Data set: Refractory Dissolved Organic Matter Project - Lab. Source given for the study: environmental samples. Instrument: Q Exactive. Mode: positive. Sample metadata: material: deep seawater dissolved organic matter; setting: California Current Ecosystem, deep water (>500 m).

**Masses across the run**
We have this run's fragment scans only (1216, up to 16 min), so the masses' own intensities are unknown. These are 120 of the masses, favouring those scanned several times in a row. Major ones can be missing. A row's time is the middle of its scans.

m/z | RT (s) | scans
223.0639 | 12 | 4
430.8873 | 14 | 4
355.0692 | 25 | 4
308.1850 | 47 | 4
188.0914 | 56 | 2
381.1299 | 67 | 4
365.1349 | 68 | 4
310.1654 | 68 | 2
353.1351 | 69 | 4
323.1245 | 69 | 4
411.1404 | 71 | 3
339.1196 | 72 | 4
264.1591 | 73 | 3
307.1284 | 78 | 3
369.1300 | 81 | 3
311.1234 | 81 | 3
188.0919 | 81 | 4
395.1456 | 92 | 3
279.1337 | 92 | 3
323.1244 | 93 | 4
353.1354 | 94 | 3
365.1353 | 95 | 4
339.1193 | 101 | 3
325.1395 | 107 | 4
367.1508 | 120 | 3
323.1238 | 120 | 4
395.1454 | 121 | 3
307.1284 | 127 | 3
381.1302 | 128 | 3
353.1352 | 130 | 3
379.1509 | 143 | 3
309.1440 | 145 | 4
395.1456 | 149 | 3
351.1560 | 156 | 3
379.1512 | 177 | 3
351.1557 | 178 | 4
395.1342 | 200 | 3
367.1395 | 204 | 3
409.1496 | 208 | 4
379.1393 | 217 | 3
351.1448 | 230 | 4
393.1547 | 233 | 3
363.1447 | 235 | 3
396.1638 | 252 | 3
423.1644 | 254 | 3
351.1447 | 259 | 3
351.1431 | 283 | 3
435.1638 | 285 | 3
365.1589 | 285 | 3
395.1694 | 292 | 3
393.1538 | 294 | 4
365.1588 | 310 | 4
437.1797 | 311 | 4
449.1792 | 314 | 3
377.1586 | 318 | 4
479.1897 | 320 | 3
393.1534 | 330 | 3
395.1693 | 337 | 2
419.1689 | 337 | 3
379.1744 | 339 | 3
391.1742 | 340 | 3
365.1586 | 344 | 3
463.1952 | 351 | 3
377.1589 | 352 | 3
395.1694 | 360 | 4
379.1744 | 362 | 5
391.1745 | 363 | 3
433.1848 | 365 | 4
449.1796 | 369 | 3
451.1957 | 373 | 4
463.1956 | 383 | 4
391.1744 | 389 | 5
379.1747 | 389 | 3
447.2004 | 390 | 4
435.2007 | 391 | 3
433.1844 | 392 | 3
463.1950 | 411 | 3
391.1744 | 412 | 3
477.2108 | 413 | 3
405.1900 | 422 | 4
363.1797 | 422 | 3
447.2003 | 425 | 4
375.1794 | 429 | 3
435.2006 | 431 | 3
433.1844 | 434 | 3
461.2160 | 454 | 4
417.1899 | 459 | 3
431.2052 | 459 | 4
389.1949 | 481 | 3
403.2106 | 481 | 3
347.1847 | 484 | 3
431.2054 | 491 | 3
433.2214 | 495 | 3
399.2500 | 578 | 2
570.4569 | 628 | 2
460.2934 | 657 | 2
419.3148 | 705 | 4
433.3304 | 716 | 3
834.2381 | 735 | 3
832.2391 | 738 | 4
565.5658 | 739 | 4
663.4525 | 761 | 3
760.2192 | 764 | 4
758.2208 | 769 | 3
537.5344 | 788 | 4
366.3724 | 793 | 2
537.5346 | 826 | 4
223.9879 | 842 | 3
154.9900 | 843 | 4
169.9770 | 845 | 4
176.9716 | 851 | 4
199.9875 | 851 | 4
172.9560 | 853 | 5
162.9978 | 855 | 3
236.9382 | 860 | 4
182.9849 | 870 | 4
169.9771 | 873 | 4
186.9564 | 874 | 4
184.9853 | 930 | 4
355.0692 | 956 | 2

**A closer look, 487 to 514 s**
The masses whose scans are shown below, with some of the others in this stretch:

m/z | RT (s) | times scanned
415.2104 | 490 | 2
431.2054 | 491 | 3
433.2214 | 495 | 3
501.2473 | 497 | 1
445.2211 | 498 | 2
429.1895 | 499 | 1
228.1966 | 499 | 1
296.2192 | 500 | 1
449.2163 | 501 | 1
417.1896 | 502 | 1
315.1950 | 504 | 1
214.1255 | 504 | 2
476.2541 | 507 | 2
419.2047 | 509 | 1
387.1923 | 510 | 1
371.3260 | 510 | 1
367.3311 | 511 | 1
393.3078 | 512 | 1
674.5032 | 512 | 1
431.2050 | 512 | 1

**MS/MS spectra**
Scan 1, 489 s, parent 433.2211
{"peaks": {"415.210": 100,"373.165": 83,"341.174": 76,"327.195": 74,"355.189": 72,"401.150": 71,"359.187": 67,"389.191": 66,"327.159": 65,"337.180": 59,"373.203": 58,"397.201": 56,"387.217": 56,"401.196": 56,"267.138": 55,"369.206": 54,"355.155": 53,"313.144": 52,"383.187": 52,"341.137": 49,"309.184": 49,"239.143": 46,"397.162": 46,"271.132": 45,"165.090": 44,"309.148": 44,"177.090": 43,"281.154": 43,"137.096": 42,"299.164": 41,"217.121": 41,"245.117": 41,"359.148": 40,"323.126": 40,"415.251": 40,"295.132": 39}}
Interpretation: Composition C24H33O7+; not identified further.

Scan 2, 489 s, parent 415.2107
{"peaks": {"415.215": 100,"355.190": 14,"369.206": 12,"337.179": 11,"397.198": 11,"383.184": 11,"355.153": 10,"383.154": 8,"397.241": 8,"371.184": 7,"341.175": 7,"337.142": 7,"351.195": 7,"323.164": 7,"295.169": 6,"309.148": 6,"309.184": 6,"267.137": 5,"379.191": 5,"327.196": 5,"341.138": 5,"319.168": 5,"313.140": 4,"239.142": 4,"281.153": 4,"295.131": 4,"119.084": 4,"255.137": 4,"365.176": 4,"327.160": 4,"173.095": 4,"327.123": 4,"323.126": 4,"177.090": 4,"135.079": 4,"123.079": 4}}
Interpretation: Neutral losses: CH4O to 383.184. Low-mass fragments fit 135.079 C9H11O+.

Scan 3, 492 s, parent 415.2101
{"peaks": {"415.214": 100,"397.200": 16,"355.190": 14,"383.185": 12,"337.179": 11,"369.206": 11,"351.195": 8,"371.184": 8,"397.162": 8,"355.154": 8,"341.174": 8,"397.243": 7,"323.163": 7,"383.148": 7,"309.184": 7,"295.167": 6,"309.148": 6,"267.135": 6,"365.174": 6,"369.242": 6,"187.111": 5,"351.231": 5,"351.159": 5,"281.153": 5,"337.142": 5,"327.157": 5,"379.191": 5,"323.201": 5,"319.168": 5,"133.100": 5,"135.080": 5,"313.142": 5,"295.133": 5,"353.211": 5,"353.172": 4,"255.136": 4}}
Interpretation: Ranked ion formulas (unconfirmed): C24H31O6+, score 0.88. If C24H31O6+: assigned product ions: 397.200 C24H29O5+, 383.185 C23H27O5+, 371.184 C22H27O5+, 355.190 C22H27O4+, 353.211 C23H29O3+, 353.172 C22H25O4+, 341.174 C21H25O4+, 337.179 C22H25O3+, 337.142 C21H21O4+, 327.157 C20H23O4+, 323.163 C21H23O3+, 319.168 C22H23O2+, 313.142 C19H21O4+, 309.184 C21H25O2+, 309.148 C20H21O3+, 295.167 C20H23O2+, 281.153 C19H21O2+, 255.136 C17H19O2+, 187.111 C13H15O+, 135.080 C9H11O+, 133.100 C10H13+.

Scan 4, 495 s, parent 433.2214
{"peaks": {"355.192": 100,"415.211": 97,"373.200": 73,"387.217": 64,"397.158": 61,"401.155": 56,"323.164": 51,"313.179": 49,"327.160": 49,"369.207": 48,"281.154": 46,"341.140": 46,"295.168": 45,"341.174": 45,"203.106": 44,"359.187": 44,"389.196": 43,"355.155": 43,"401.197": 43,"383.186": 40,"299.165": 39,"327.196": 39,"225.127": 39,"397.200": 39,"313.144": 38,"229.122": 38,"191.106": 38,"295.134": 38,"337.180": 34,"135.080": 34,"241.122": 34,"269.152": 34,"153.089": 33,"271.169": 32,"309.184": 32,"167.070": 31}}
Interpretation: Composition C24H33O7+; not identified further.

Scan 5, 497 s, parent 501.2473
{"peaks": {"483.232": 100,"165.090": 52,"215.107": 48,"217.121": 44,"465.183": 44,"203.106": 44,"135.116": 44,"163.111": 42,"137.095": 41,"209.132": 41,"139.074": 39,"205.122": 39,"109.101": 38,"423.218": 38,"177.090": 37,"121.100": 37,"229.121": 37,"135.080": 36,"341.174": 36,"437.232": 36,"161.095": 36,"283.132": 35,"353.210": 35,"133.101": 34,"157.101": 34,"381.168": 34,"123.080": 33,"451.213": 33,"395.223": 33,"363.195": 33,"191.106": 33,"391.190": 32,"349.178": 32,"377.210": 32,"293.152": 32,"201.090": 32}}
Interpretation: Best ion formula, uncertain: C28H37O8+. Confidence 0.67.
Fragment ions:
m/z 109.101 C8H13+
m/z 121.100 C9H13+
m/z 123.080 C8H11O+
m/z 133.101 C10H13+
m/z 135.080 C9H11O+
m/z 135.116 C10H15+
m/z 137.095 C9H13O+
m/z 139.074 C8H11O2+
m/z 157.101 C12H13+
m/z 161.095 C11H13O+
m/z 163.111 C11H15O+
m/z 165.090 C10H13O2+
m/z 177.090 C11H13O2+
m/z 191.106 C12H15O2+
m/z 201.090 C13H13O2+
m/z 203.106 C13H15O2+
m/z 205.122 C13H17O2+
m/z 209.132 C16H17+
m/z 215.107 C14H15O2+
m/z 217.121 C14H17O2+
m/z 229.121 C15H17O2+
m/z 283.132 C18H19O3+
m/z 293.152 C20H21O2+
m/z 341.174 C21H25O4+
m/z 349.178 C23H25O3+
m/z 353.210 C23H29O3+
m/z 377.210 C25H29O3+
m/z 381.168 C23H25O5+
m/z 391.190 C25H27O4+

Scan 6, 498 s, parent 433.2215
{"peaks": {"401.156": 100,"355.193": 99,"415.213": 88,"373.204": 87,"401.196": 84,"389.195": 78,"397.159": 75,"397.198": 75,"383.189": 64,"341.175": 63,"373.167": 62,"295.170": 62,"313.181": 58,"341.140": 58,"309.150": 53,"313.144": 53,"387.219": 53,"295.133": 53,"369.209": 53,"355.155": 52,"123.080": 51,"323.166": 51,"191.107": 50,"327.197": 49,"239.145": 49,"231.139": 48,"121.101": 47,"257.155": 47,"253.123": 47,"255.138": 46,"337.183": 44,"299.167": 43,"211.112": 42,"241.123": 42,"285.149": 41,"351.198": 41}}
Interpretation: Best ion formula, uncertain: C24H33O7+.

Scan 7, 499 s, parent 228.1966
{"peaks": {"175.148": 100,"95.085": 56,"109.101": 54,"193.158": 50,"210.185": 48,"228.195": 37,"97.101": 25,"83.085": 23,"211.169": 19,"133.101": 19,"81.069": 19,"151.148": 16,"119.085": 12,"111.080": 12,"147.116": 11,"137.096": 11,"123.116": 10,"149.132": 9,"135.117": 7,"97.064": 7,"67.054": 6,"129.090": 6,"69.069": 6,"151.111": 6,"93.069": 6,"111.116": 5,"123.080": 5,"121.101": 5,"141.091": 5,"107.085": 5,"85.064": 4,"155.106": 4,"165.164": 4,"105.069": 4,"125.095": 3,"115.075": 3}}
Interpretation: Neutral losses: NH3 to 211.169, H2O to 210.185, H2O + NH3 to 193.158. Low-mass fragments fit 151.148 C11H19+, 129.090 C7H13O2+, 123.116 C9H15+, 111.116 C8H15+, 111.080 C7H11O+, 109.101 C8H13+, 97.101 C7H13+, 97.064 C6H9O+, 95.085 C7H11+, 83.085 C6H11+, 81.069 C6H9+, 69.069 C5H9+, 67.054 C5H7+.

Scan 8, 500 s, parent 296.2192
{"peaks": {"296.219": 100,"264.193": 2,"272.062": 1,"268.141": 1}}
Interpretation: Best ion formula, uncertain: C15H31NNaO3+. Confidence 0.52.
Fragment ions:
m/z 264.193 C14H27NNaO2+ loss of CH4O
m/z 296.219 C15H31NNaO3+ precursor

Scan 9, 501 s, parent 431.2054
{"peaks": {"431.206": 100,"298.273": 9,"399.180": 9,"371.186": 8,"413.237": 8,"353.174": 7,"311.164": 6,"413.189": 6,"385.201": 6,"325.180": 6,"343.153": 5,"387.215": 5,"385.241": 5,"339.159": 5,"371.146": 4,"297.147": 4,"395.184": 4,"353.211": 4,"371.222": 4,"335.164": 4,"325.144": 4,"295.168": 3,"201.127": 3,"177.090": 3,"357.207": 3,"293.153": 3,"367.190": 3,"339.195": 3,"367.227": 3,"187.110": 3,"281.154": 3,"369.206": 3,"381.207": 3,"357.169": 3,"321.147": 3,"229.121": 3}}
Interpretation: Likely formula C24H30O7 ([M+H]+, ion C24H31O7+).

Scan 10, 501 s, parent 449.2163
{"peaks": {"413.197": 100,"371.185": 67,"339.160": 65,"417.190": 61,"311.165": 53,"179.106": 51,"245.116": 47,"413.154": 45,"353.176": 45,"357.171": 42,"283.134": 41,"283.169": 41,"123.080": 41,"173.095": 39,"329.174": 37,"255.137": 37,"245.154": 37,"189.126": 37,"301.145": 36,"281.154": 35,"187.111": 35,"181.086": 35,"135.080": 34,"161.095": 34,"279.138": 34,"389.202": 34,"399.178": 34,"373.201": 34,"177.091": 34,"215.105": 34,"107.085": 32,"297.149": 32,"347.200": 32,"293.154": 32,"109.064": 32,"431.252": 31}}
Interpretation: Best ion formula, uncertain: C24H33O8+.

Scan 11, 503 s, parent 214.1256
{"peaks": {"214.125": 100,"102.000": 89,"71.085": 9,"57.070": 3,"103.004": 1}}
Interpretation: Octhilinone, CCCCCCCCn1sccc1=O; C11H19NOS, [M+H]+. No standard was run. Confidence 0.97.
Fragment ions:
m/z 71.085 C5H11+ (piece *CCCCC)
m/z 102.000 C3H4NOS+
m/z 214.125 C11H20NOS+ precursor
Structure candidates for C11H19NOS [M+H]+, most likely first:
Octhilinone, CCCCCCCCn1sccc1=O, p=97%
not listed, p=3%

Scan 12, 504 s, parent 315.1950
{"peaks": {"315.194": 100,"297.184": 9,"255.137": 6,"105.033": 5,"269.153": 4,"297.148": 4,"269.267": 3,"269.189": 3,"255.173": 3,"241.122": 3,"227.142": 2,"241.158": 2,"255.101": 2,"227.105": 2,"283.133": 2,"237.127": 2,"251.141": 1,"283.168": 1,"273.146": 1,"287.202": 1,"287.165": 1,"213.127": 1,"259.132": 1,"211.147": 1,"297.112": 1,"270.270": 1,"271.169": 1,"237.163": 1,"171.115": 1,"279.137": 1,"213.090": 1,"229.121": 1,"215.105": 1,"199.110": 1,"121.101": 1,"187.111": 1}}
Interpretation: Composition C20H27O3+; not identified further. Confidence 0.99.
Fragment ions:
m/z 105.033 C7H5O+
m/z 121.101 C9H13+
m/z 171.115 C13H15+
m/z 187.111 C13H15O+
m/z 199.110 C14H15O+
m/z 211.147 C16H19+
m/z 213.090 C14H13O2+
m/z 213.127 C15H17O+
m/z 215.105 C14H15O2+
m/z 227.105 C15H15O2+ loss of C5H12O
m/z 227.142 C16H19O+ loss of C4H8O2
m/z 229.121 C15H17O2+ loss of C5H10O
m/z 237.127 C17H17O+
m/z 237.163 C18H21+ loss of C2H6O3
m/z 241.122 C16H17O2+ loss of C4H10O
m/z 241.158 C17H21O+ loss of C3H6O2
m/z 255.137 C17H19O2+ loss of C3H8O
m/z 255.173 C18H23O+ loss of C2H4O2
m/z 259.132 C16H19O3+ loss of C4H8
m/z 269.153 C18H21O2+ loss of C2H6O
m/z 269.189 C19H25O+ loss of CH2O2
m/z 271.169 C18H23O2+ loss of C2H4O
m/z 283.168 C19H23O2+ loss of CH4O
m/z 297.184 C20H25O2+ loss of H2O
m/z 315.194 C20H27O3+ precursor

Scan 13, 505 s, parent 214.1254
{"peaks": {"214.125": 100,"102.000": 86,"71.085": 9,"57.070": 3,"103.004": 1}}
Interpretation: Octhilinone, CCCCCCCCn1sccc1=O; C11H19NOS, [M+H]+. No standard was run. Confidence 0.97.
Fragment ions:
m/z 71.085 C5H11+ (piece *CCCCC)
m/z 102.000 C3H4NOS+
m/z 214.125 C11H20NOS+ precursor
Structure candidates for C11H19NOS [M+H]+, most likely first:
Octhilinone, CCCCCCCCn1sccc1=O, p=97%
not listed, p=3%

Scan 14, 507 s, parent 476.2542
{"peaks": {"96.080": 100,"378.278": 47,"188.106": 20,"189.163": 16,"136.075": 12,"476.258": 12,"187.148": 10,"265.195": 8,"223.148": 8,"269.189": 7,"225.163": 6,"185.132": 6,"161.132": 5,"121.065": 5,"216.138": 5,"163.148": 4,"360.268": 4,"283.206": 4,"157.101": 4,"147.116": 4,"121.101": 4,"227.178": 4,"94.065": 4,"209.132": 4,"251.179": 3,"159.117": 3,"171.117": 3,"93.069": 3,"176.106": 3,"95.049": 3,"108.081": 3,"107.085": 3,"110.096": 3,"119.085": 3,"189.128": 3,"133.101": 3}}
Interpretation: Low-mass fragments fit 136.075 C8H10NO+, 121.065 C8H9O+, 96.080 C6H10N+.

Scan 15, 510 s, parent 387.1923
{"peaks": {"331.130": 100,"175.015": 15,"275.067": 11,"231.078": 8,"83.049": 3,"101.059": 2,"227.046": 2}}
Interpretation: Neutral losses: C4H8 to 331.130. Ranked ion formulas (unconfirmed): C19H32O6P+, score 0.56; C24H28NaO3+, score 0.09. Top candidate: [M+H]+ of C19H31O6P. If C19H32O6P+: peaks explained: 331.130 C15H24O6P+, 275.067 C11H16O6P+, 231.078 C10H16O4P+, 175.015 C6H8O4P+.

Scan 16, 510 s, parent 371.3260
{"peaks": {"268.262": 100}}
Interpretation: Best ion formula, uncertain: C21H43N2O3+. This scan alone may not settle the call. Confidence 0.79.
Fragment ions:
m/z 268.262 C17H34NO+

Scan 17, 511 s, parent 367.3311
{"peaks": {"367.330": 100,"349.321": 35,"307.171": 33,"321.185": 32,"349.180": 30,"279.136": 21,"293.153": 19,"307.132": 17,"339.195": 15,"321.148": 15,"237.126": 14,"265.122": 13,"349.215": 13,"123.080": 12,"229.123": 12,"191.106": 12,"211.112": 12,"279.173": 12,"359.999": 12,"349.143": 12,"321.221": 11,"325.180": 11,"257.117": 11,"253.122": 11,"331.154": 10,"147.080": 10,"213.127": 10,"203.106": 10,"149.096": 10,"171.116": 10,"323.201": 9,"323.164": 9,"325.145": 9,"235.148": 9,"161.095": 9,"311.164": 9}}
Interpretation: Best ion formula, uncertain: C22H43N2O2+.

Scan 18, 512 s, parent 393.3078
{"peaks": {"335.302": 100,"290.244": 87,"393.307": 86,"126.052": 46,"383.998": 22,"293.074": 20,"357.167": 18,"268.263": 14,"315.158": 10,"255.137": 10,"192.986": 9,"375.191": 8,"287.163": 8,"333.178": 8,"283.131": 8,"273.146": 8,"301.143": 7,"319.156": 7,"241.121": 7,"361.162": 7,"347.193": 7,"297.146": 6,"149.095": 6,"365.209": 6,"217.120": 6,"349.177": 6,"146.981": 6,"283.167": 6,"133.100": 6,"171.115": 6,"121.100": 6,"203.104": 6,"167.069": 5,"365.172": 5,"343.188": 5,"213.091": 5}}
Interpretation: Tentatively Myristamidopropyl betaine, CCCCCCCCCCCCCC(=O)NCCC[N+](C)(C)CC(=O)[O-] or a related isomer (C21H42N2O3, [M+Na]+). Confidence 0.69. Likely class: Carboxylic acids and derivatives. This scan alone may not settle the call.
Fragment ions:
m/z 121.100 C9H13+
m/z 126.052 C4H9NNaO2+
m/z 133.100 C10H13+
m/z 149.095 C10H13O+
m/z 167.069 C9H11O3+
m/z 268.263 C17H34NO+
m/z 290.244 C17H33NNaO+
m/z 335.302 C19H40N2NaO+ loss of C2H2O2
m/z 393.307 C21H42N2NaO3+ precursor

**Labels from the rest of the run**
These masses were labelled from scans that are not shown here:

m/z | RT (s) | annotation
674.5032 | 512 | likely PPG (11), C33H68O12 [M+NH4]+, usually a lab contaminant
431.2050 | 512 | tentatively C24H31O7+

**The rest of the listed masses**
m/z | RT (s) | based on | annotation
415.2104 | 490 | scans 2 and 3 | unassigned
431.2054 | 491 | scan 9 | probably C24H30O7 [M+H]+
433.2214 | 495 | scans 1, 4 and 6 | probably C24H33O7+
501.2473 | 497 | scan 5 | tentatively C28H37O8+
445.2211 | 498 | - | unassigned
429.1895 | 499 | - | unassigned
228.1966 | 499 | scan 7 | unassigned
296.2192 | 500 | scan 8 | tentatively C15H31NNaO3+
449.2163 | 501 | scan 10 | tentatively C24H33O8+
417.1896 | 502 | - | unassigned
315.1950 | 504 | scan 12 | C20H27O3+
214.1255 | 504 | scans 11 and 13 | Octhilinone, C11H19NOS [M+H]+, usually a lab contaminant
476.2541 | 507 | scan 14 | unassigned
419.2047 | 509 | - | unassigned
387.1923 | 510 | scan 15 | unassigned
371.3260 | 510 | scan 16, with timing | probably [M+H]+ of the molecule that gives 393.3078 (tentatively Myristamidopropyl betaine or an isomer), usually a lab contaminant
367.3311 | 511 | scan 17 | tentatively C22H43N2O2+
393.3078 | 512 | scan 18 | tentatively Myristamidopropyl betaine or an isomer, C21H42N2O3 [M+Na]+, usually a lab contaminant

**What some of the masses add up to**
- At 512 s, 2 masses probably come from one molecule, tentatively Myristamidopropyl betaine or an isomer (C21H42N2O3), usually a lab contaminant: 393.3078 [M+Na]+ and 371.3260 [M+H]+.